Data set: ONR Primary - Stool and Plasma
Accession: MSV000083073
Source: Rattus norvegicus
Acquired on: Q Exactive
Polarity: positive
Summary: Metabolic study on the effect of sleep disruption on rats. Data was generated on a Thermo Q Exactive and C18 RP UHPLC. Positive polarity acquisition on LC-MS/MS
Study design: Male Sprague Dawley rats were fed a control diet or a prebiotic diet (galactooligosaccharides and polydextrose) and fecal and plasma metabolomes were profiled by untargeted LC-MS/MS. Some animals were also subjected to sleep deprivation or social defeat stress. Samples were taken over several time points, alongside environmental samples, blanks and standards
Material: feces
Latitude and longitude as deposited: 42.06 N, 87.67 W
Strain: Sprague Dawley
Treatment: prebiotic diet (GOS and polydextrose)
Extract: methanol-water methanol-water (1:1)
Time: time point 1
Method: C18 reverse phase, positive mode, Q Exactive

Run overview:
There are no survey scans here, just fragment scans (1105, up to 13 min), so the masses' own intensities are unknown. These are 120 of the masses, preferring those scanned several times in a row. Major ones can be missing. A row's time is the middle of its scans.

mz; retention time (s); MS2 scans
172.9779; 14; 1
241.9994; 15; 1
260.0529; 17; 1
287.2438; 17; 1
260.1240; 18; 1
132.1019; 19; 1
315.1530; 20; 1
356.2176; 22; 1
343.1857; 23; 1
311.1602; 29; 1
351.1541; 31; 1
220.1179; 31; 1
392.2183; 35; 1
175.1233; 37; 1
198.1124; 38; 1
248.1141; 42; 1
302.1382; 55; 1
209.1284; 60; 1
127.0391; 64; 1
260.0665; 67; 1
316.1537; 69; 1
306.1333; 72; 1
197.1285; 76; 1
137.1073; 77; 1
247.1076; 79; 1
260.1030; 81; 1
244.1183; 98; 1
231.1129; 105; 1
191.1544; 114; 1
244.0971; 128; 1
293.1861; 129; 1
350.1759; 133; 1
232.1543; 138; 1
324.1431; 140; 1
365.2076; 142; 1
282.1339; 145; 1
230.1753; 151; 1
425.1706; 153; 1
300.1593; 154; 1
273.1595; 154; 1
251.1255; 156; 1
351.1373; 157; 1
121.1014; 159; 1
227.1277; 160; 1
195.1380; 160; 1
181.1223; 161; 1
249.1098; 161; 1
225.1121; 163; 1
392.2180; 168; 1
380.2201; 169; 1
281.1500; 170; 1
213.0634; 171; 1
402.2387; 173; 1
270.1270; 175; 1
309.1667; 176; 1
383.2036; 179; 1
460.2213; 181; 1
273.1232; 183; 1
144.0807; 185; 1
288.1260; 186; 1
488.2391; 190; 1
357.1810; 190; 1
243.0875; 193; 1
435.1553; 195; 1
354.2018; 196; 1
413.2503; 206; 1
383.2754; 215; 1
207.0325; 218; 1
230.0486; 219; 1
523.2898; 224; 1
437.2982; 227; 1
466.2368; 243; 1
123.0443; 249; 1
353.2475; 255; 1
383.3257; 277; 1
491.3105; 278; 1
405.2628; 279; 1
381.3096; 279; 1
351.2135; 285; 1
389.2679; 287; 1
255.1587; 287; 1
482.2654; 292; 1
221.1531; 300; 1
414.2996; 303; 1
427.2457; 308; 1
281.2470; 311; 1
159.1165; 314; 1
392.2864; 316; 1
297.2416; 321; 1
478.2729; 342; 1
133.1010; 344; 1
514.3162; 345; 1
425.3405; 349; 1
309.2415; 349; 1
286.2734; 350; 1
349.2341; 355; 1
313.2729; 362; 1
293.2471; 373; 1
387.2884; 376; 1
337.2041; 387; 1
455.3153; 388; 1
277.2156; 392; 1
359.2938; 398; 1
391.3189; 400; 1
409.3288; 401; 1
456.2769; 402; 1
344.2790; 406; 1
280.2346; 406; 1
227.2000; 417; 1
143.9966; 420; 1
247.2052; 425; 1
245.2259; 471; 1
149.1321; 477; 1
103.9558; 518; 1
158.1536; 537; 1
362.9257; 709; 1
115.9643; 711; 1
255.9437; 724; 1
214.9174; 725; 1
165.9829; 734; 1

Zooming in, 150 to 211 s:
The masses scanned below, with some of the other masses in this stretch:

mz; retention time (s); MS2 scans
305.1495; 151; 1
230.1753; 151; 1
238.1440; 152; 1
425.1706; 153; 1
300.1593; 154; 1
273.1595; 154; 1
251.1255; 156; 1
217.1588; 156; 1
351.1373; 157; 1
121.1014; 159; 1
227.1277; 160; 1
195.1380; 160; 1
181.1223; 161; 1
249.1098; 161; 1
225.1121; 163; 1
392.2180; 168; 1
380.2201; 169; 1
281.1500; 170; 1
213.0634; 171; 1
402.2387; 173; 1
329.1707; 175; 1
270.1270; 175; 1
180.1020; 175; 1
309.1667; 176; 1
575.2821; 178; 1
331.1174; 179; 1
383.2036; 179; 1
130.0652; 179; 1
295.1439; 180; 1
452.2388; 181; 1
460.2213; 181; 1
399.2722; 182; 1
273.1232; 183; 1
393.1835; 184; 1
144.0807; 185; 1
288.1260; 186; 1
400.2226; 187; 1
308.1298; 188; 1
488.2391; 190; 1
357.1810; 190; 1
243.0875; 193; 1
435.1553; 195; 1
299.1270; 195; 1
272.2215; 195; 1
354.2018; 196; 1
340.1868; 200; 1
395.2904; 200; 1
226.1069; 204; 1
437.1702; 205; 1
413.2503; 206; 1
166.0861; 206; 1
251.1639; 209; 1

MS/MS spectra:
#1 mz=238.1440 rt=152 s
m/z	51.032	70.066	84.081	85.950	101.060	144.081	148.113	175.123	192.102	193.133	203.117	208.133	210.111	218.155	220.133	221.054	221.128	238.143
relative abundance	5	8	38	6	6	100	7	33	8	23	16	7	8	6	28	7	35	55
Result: Mass differences fit H2O to 220.133. Ion formula probably C13H20NO3+. This scan alone may not settle the call. Estimated probability 0.73.

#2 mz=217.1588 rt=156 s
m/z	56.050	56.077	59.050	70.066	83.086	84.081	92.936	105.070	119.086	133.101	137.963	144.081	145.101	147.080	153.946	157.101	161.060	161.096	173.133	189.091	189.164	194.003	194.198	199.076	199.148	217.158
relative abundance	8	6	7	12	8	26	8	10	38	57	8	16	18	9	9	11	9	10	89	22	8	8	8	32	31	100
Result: Mass differences fit C4H8 to 161.096. Small ions: 173.133 C13H17+, 145.101 C11H13+, 144.081 C10H10N+, 133.101 C10H13+, 119.086 C9H11+. No formula scored well. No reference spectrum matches.

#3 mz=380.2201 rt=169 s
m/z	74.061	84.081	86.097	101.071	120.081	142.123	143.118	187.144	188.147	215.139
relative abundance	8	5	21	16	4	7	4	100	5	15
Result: Ion formula probably C16H34N3O5S+. Another ion of the same compound would help confirm this. Estimated probability 0.79.

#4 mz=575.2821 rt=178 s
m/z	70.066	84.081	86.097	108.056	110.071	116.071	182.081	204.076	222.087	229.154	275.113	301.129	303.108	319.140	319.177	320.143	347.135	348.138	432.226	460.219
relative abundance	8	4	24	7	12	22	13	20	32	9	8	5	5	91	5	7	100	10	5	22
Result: Small ions: 116.071 C5H10NO2+, 110.071 C5H8N3+, 108.056 C5H6N3+, 86.097 C5H12N+, 70.066 C4H8N+. Often a marker: 86.097 (leucine or isoleucine immonium); isomers are possible. No formula scored well. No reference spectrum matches.

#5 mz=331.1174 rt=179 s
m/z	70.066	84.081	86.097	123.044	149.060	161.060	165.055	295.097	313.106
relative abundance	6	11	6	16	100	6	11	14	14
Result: Mass differences fit 2 H2O to 295.097. Small ions: 123.044 C7H7O2+, 86.097 C5H12N+, 84.081 C5H10N+, 70.066 C4H8N+. No formula scored well. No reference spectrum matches.

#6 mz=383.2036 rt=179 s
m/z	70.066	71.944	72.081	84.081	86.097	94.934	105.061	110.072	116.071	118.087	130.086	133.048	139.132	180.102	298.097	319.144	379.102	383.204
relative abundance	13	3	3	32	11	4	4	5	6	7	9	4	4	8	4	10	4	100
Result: Small ions: 130.086 C6H12NO2+, 118.087 C5H12NO2+, 86.097 C5H12N+, 84.081 C5H10N+, 70.066 C4H8N+. Often a marker: 86.097 (leucine or isoleucine immonium), 84.081 (lysine or pipecolate immonium), 70.066 (proline immonium); isomers are possible. No formula scored well. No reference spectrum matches.

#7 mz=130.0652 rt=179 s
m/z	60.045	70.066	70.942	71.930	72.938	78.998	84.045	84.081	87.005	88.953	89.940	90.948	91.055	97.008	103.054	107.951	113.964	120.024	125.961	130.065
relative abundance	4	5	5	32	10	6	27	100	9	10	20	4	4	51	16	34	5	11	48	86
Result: Mass differences fit HCN to 103.054. Ion formula probably C9H8N+. This scan alone may not settle the call. Some main peaks are unassigned, so the spectrum may be mixed.

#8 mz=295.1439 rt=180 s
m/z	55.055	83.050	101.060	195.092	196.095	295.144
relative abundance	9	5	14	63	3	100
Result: Tentatively 5-(2-phenylbenzimidazol-1-yl)pentanoic acid, O=C(O)CCCCn1c(-c2ccccc2)nc2ccccc21 (C18H18N2O2, [M+H]+). Estimated probability 0.62.
Possible structures for C18H18N2O2 [M+H]+ (probability): 62% 5-(2-phenylbenzimidazol-1-yl)pentanoic acid, O=C(O)CCCCn1c(-c2ccccc2)nc2ccccc21; 3% 5-(acridin-9-ylamino)pentanoic acid, O=C(O)CCCCNc1c2ccccc2nc2ccccc12; 35% none of these

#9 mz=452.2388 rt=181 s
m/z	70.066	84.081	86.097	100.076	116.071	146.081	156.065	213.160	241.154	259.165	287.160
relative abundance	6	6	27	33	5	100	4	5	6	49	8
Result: C22H34N3O7+; most likely C22H33N3O7 as [M+H]+. No structure assigned. Estimated probability 0.90.

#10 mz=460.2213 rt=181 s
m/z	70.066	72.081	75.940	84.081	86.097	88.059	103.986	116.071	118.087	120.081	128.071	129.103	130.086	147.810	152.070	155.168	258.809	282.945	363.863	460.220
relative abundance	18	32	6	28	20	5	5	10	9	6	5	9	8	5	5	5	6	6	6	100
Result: Ion formula probably C25H31N3NaO4+. This scan alone may not settle the call. Estimated probability 0.75.
Possible structures for C25H31N3O4 [M+Na]+ (probability): 9% Dicoumaroyl Spermidine, O=C(C=Cc1ccc(O)cc1)NCCCCNCCCNC(=O)C=Cc1ccc(O)cc1; 8% O=C1CC(c2ccc(O)cc2)NCCCN(C(=O)C=Cc2ccc(O)cc2)CCCCN1; 5% Lunarine, O=C1CCC23C=CC(=O)NCCCCNCCCNC(=O)C=Cc4ccc(c2c4)OC3C1; 78% none of these

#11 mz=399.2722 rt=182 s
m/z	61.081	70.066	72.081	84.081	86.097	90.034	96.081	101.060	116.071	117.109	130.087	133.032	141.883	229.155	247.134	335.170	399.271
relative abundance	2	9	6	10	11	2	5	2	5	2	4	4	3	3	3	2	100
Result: Small ions: 96.081 C6H10N+, 86.097 C5H12N+, 84.081 C5H10N+, 72.081 C4H10N+, 70.066 C4H8N+. Often a marker: 86.097 (leucine or isoleucine immonium), 84.081 (lysine or pipecolate immonium), 70.066 (proline immonium); isomers are possible. No formula scored well. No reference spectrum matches.

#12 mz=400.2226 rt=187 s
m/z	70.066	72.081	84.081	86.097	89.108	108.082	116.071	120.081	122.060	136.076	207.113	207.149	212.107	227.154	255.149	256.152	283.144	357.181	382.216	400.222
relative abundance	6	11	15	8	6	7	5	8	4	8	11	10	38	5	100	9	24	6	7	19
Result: Best formula C22H29N3O4 as [M+H]+; not identified further.

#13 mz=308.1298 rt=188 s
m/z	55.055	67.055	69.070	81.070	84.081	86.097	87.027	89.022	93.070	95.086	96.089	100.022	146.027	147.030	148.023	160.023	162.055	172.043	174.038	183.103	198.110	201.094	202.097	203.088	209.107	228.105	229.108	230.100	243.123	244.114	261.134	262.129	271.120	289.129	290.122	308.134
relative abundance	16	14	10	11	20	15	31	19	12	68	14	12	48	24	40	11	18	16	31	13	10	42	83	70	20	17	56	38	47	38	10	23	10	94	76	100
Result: Mass differences fit CH2O2 + H2O to 244.114. Small ions: 95.086 C7H11+, 93.070 C7H9+, 86.097 C5H12N+, 84.081 C5H10N+, 81.070 C6H9+. Often a marker: 86.097 (leucine or isoleucine immonium), 84.081 (lysine or pipecolate immonium); isomers are possible. No formula scored well. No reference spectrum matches.

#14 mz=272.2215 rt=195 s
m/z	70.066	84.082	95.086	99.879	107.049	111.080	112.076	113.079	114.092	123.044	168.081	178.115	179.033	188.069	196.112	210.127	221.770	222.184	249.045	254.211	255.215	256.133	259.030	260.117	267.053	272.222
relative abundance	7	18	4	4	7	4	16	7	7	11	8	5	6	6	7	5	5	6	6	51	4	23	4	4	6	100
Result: Composition C15H30NO3+; not identified further. Estimated probability 0.98.

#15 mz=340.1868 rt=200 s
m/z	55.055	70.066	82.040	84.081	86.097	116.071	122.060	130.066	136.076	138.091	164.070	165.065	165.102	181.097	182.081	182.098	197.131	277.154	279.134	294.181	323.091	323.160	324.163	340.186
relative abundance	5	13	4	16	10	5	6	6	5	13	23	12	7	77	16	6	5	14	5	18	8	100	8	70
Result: Ion formula probably C16H26N3O5+. Estimated probability 0.66.

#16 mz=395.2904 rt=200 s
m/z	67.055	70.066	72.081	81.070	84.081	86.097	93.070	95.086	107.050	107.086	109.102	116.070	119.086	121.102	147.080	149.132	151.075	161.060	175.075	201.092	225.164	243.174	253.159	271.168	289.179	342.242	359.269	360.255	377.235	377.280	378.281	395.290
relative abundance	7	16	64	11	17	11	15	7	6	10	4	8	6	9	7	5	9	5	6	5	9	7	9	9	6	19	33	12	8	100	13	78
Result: C22H39N2O4+; most likely C22H38N2O4 as [M+H]+. No structure assigned. Estimated probability 0.89.

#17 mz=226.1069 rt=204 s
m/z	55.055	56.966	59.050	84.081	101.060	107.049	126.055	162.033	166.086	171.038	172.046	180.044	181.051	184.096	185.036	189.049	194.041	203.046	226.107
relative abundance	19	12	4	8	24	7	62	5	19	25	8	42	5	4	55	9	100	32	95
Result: Mass differences fit C2H4O2 to 166.086. Ion formula probably C11H16NO4+. Some main peaks are unassigned, so the spectrum may be mixed.

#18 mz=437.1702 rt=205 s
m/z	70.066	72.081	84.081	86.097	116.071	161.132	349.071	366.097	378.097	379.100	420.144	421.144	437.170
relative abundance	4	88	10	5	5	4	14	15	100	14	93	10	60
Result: Ion formula probably C24H25N2O6+. Estimated probability 0.82.

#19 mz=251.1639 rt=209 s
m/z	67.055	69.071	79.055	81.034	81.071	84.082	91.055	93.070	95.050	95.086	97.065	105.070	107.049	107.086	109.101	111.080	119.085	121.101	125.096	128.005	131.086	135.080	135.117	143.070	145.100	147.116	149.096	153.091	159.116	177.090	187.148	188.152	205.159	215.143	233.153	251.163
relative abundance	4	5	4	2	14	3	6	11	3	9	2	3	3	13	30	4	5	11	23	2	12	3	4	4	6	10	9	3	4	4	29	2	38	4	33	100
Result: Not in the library, but it fragments like parthenolide (C=C1C(=O)OC2C1CCC(C)=CCCC1(C)OC21) offset by +2.0157 = +H2. Likely C15H22O3, observed as [M+H]+. The link is tentative.

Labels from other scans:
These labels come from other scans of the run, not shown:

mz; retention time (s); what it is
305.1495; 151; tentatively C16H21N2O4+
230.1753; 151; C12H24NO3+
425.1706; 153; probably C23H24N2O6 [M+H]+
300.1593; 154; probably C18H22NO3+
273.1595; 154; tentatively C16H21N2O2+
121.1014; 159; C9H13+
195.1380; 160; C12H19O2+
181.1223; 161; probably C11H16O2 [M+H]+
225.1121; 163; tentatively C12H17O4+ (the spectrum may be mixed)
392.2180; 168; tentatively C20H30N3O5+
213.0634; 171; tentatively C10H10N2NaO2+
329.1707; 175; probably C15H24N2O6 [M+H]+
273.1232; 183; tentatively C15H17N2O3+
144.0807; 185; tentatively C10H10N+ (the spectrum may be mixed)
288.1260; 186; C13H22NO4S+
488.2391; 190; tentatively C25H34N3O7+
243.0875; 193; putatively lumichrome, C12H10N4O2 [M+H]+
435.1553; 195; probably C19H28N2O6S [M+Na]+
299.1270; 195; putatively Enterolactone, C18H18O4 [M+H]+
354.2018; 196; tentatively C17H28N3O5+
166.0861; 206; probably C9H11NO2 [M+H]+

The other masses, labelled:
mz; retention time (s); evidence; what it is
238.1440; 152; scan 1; tentatively C13H20NO3+
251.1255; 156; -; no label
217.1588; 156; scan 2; no label
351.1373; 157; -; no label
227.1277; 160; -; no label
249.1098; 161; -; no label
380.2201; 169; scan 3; tentatively C16H34N3O5S+
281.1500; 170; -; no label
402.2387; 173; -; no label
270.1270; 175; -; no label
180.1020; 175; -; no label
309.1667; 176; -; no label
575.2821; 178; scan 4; no label
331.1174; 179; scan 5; no label
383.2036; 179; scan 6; no label
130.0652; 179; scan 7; tentatively C9H8N+ (the spectrum may be mixed)
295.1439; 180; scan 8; tentatively 5-(2-phenylbenzimidazol-1-yl)pentanoic acid, C18H18N2O2 [M+H]+
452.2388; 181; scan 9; probably C22H33N3O7 [M+H]+
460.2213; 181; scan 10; tentatively C25H31N3NaO4+
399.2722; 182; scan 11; no label
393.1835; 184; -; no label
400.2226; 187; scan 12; probably C22H29N3O4 [M+H]+
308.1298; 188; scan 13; no label
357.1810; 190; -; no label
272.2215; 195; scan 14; C15H30NO3+
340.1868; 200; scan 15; tentatively C16H26N3O5+
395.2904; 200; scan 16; probably C22H38N2O4 [M+H]+
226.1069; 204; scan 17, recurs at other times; tentatively C11H16NO4+ (the spectrum may be mixed) (perhaps background, or a peak's tail)
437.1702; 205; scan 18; tentatively C24H25N2O6+
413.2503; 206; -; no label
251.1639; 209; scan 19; probably C15H22O3 [M+H]+